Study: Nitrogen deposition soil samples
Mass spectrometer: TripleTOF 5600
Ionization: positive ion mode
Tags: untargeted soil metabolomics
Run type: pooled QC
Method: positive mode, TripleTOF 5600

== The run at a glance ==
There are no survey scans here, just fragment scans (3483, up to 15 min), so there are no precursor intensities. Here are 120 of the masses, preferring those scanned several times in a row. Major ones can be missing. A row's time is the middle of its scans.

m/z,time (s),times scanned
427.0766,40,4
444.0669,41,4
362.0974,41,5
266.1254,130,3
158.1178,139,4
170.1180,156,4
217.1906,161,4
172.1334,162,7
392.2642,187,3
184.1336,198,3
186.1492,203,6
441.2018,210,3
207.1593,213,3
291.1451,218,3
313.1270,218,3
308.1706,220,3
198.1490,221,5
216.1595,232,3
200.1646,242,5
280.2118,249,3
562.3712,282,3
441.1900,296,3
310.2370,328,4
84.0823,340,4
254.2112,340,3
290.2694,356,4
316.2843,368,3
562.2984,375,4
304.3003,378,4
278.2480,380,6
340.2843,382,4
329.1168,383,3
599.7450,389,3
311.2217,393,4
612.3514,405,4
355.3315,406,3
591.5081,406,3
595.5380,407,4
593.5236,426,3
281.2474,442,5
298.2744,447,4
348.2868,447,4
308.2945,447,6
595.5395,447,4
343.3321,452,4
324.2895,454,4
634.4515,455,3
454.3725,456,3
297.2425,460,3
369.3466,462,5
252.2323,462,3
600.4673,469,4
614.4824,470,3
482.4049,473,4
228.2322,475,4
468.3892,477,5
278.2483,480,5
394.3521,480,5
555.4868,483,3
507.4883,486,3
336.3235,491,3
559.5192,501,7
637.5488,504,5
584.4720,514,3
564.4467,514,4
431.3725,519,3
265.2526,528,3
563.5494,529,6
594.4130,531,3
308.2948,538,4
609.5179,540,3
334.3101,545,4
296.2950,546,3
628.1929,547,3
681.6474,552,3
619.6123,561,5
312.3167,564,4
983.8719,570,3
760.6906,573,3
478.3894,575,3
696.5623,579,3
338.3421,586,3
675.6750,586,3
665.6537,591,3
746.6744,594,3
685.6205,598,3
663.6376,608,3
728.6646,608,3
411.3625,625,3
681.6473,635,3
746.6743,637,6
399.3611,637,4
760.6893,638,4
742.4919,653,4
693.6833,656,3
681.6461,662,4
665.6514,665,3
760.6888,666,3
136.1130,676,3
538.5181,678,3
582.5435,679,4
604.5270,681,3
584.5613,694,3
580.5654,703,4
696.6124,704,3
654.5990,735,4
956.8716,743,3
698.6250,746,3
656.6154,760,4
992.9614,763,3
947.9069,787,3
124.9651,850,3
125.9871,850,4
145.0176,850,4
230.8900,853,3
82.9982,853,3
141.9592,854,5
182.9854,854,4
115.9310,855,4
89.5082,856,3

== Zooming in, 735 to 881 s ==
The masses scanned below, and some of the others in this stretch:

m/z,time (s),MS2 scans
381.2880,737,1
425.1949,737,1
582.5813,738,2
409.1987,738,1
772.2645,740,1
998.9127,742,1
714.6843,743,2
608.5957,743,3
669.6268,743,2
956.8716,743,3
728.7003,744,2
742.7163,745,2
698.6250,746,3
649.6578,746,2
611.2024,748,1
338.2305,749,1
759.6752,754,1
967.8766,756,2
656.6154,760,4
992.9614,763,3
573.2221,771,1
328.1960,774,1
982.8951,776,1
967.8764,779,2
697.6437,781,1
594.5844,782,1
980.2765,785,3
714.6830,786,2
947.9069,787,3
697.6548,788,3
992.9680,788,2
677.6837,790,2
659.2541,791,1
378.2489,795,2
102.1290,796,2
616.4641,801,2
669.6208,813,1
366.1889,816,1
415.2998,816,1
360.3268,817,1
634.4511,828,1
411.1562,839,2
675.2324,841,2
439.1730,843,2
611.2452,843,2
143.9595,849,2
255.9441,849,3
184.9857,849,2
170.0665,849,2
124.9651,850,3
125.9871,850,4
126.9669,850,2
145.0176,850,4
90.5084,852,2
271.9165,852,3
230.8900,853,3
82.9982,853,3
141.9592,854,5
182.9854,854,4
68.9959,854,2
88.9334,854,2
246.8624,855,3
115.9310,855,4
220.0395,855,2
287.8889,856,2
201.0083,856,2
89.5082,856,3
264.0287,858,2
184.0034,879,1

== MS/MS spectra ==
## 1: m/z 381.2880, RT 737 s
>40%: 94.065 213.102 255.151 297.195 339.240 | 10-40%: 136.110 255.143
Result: Tentatively 1,3-bis[2,6-di(propan-2-yl)phenyl]urea, CC(C)c1cccc(C(C)C)c1NC(=O)Nc1c(C(C)C)cccc1C(C)C or a related isomer (C25H36N2O, [M+H]+). Confidence 0.51.
Annotated peaks:
- 297.195 C19H25N2O+ (loss of C6H12)
- 255.151 C16H19N2O+
- 213.102 C13H13N2O+
- 94.065 C6H8N+
Candidates for C25H36N2O [M+H]+, with the chance of each:
- 0.37 1,3-bis[2,6-di(propan-2-yl)phenyl]urea, CC(C)c1cccc(C(C)C)c1NC(=O)Nc1c(C(C)C)cccc1C(C)C
- 0.63 other

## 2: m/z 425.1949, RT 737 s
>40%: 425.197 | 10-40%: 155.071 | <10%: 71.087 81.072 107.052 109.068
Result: By mass alone: 81.072 C6H9+, 71.087 C5H11+.

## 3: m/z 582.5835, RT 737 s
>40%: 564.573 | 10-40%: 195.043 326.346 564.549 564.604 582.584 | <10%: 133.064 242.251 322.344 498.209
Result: Likely the lipid Cer 37:0;O2 (C37H75NO3, [M+H]+). Confidence 0.70.
Annotated peaks:
- 582.584 C37H76NO3+ (precursor)
- 564.573 C37H74NO2+ (loss of H2O)
- 326.346 C21H44NO+
- 322.344 C22H44N+
- 242.251 C15H32NO+

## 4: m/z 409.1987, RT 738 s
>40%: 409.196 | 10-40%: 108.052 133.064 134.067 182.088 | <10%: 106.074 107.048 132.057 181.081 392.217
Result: Ion formula C23H30NaO5+; adduct and structure open. Another ion of the same compound would help confirm this.

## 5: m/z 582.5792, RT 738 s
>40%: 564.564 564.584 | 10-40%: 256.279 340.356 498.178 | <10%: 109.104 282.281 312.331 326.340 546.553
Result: Ion formula C37H76NO3+; adduct and structure open. This scan alone may not settle the call.

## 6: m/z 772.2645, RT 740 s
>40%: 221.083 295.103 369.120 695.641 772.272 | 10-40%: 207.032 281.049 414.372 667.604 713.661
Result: Not annotated.

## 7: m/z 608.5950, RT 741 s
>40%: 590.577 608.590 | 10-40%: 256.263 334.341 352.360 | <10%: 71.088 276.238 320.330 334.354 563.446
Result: Tentative composition C39H78NO3+. This scan alone may not settle the call.

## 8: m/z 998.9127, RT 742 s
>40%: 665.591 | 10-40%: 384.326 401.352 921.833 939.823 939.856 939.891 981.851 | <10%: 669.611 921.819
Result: Tentative composition C64H120NO6+. This scan alone may not settle the call. Confidence 0.76.
Annotated peaks:
- 921.833 C61H109O5+
- 921.819 C61H109O5+
- 669.611 C41H81O6+
- 384.326 C26H42NO+

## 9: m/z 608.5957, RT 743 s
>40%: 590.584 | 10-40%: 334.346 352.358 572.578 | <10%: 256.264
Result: Tentatively the lipid Cer 39:1;O2 (C39H77NO3, [M+H]+). Confidence 0.60.
Annotated peaks:
- 590.584 C39H76NO2+ (loss of H2O)
- 572.578 C39H74NO+ (loss of 2 H2O)
- 352.358 C23H46NO+
- 334.346 C23H44N+
- 256.264 C16H34NO+

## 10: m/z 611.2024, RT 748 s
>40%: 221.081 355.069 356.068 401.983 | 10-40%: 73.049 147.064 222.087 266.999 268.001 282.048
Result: Reads as siloxane background ion. Confidence 0.95.

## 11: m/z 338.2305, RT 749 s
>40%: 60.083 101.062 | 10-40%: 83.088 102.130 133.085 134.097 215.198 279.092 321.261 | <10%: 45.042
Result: By mass alone: 83.088 C6H11+.

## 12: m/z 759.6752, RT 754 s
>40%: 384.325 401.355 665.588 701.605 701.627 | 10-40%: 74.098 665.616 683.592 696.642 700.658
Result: By mass alone: 74.098 C4H12N+.

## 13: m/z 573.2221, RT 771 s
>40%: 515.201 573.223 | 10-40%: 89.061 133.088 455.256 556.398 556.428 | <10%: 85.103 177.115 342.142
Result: By mass alone: 89.061 C4H9O2+, 85.103 C6H13+. Possible markers: 89.061 (polyethylene glycol unit).

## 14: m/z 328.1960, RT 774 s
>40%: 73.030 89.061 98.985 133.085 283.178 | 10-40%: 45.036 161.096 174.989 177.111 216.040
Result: [M+NH4]+ of C13H26O8; best candidate, uncertain: O=COCCOCCOCCOCCOCCOCCO. Confidence 0.60.
Annotated peaks:
- 283.178 C12H27O7+ (loss of CH3NO)
- 177.111 C8H17O4+
- 161.096 C11H13O+
- 133.085 C6H13O3+
- 89.061 C4H9O2+
- 73.030 C3H5O2+
Candidates for C13H26O8 [M+NH4]+, with the chance of each:
- 0.60 O=COCCOCCOCCOCCOCCOCCO
- 0.40 other

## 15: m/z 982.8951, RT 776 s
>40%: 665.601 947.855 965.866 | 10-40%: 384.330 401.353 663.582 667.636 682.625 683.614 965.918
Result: Mass differences fit NH3 to 965.866, H2O + NH3 to 947.855.

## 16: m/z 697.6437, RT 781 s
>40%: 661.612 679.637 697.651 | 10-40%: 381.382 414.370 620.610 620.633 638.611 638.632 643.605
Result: Mass differences fit H2O to 679.637.

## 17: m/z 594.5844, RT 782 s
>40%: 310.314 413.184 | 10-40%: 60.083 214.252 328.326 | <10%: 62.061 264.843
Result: Tentative composition C38H76NO3+. Confidence 0.57.
Annotated peaks:
- 328.326 C20H42NO2+
- 310.314 C20H40NO+
- 214.252 C14H32N+
- 62.061 C2H8NO+
Candidates for C38H75NO3 [M+H]+, with the chance of each:
- 0.46 2-(octadecanoylamino)ethyl octadecanoate, CCCCCCCCCCCCCCCCCC(=O)NCCOC(=O)CCCCCCCCCCCCCCCCC
- 0.54 other

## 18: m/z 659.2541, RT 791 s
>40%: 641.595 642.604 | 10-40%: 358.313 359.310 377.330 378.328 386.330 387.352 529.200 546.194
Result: Tentative composition C39H40NaO8+. Another ion of the same compound would help confirm this.

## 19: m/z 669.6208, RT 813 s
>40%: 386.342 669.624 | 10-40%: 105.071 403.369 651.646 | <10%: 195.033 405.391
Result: Tentatively CCCCCCCCCCCCCCCCCC(=O)NCc1cccc(CNC(=O)CCCCCCCCCCCCCCCCC)c1 or a related isomer (C44H80N2O2, [M+H]+). Confidence 0.58.
Annotated peaks:
- 669.624 C44H81N2O2+ (precursor)
- 403.369 C26H47N2O+
- 386.342 C26H44NO+
- 105.071 C8H9+

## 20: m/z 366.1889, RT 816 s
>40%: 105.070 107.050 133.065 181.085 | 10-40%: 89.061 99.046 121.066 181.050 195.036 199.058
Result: Tentative composition C19H28NO6+. Confidence 0.54.
Annotated peaks:
- 181.085 C10H13O3+
- 181.050 C9H9O4+
- 133.065 C9H9O+
- 121.066 C8H9O+
- 107.050 C7H7O+
- 105.070 C8H9+
- 99.046 C5H7O2+
- 89.061 C4H9O2+
Candidates for C19H24O6 [M+NH4]+, with the chance of each:
- 0.22 OC(COCOCC(O)COc1ccccc1)COc1ccccc1
- 0.08 Bisphenol F Bis(2,3-dihydroxypropyl) Ether, OCC(O)COc1ccc(Cc2ccc(OCC(O)CO)cc2)cc1
- 0.70 other

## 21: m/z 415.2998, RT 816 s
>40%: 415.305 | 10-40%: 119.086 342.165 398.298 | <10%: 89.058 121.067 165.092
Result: Tentative composition C21H44NaO6+. Another ion of the same compound would help confirm this. Confidence 0.55.
Annotated peaks:
- 415.305 C21H44NaO6+ (precursor)
- 165.092 C10H13O2+
- 119.086 C9H11+

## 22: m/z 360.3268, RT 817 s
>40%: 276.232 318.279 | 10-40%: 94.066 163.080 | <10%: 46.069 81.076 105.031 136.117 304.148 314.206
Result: Formula candidates: C24H42NO+, score 0.86. The first would be C24H41NO as [M+H]+. If C24H42NO+: fragment formulas: 318.279 C21H36NO+, 276.232 C18H30NO+, 94.066 C6H8N+. Mass differences fit C3H6 to 318.279.

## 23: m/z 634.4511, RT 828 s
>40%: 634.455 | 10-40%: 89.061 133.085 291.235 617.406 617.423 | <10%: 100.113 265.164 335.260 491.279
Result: Ion formula C33H64NO10+; adduct and structure open. Confidence 0.97.
Annotated peaks:
- 634.455 C33H64NO10+ (precursor)
- 617.423 C33H61O10+ (loss of NH3)
- 335.260 C21H35O3+
- 291.235 C19H31O2+
- 265.164 C12H25O6+
- 133.085 C6H13O3+
- 89.061 C4H9O2+

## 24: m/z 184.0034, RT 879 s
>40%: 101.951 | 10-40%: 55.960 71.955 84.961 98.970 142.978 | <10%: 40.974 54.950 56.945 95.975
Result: Reads as inorganic or metal-containing ion. Confidence 0.80.

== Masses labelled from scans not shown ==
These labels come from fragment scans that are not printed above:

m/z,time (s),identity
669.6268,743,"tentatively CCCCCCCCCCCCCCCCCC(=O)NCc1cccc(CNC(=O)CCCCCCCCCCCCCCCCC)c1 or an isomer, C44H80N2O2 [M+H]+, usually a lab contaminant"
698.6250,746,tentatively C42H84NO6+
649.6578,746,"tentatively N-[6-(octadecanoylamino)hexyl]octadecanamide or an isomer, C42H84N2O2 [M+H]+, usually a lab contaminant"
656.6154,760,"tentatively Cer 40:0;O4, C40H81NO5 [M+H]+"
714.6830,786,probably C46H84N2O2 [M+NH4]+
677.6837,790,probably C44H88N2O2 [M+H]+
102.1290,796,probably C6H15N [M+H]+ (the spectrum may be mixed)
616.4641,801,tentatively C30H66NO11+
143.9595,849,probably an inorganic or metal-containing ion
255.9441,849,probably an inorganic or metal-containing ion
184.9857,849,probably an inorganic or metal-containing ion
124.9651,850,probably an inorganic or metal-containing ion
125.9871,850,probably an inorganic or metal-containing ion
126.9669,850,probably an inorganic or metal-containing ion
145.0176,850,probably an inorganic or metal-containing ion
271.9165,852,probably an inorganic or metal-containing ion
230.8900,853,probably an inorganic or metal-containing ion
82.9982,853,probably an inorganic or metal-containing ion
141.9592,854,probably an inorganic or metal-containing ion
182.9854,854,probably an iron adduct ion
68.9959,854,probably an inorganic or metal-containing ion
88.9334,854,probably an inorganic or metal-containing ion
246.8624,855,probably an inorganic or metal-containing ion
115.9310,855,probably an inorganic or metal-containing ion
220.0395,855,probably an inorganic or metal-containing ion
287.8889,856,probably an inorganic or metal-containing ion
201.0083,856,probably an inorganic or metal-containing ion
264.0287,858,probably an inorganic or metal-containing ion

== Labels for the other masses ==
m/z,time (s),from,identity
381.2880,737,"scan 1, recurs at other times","tentatively 1,3-bis[2,6-di(propan-2-yl)phenyl]urea or an isomer, C25H36N2O [M+H]+, usually a lab contaminant (perhaps background, or a peak's tail)"
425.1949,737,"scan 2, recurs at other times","unassigned (perhaps background, or a peak's tail)"
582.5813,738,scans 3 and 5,"likely Cer 37:0;O2, C37H75NO3 [M+H]+"
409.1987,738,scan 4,probably C23H30NaO5+
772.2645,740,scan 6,unassigned
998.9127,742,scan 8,tentatively C64H120NO6+
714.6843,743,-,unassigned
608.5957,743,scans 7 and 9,"tentatively Cer 39:1;O2, C39H77NO3 [M+H]+"
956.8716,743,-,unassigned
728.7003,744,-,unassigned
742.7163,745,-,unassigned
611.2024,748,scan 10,probably a siloxane background ion
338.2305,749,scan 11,unassigned
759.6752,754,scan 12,unassigned
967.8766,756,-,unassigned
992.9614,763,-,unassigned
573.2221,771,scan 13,unassigned
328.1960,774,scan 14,"tentatively O=COCCOCCOCCOCCOCCOCCO, C13H26O8 [M+NH4]+, usually a lab contaminant"
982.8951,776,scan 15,unassigned
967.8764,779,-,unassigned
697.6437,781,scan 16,unassigned
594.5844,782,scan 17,tentatively C38H76NO3+
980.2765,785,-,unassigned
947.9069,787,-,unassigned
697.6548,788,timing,probably [M+H]+ of the molecule that gives 714.6830 (C46H84N2O2)
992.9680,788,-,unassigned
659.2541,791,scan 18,tentatively C39H40NaO8+
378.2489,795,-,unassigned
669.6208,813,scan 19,"tentatively CCCCCCCCCCCCCCCCCC(=O)NCc1cccc(CNC(=O)CCCCCCCCCCCCCCCCC)c1 or an isomer, C44H80N2O2 [M+H]+, usually a lab contaminant"
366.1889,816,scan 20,tentatively C19H28NO6+
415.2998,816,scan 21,tentatively C21H44NaO6+
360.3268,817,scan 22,unassigned
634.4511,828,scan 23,C33H64NO10+
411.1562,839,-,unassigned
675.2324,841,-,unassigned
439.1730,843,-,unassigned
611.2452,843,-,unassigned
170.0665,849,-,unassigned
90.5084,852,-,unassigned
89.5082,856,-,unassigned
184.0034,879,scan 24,probably an inorganic or metal-containing ion

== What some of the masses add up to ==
- At 786 s, 2 masses probably come from one molecule, C46H84N2O2: 714.6830 [M+NH4]+ and 697.6548 [M+H]+.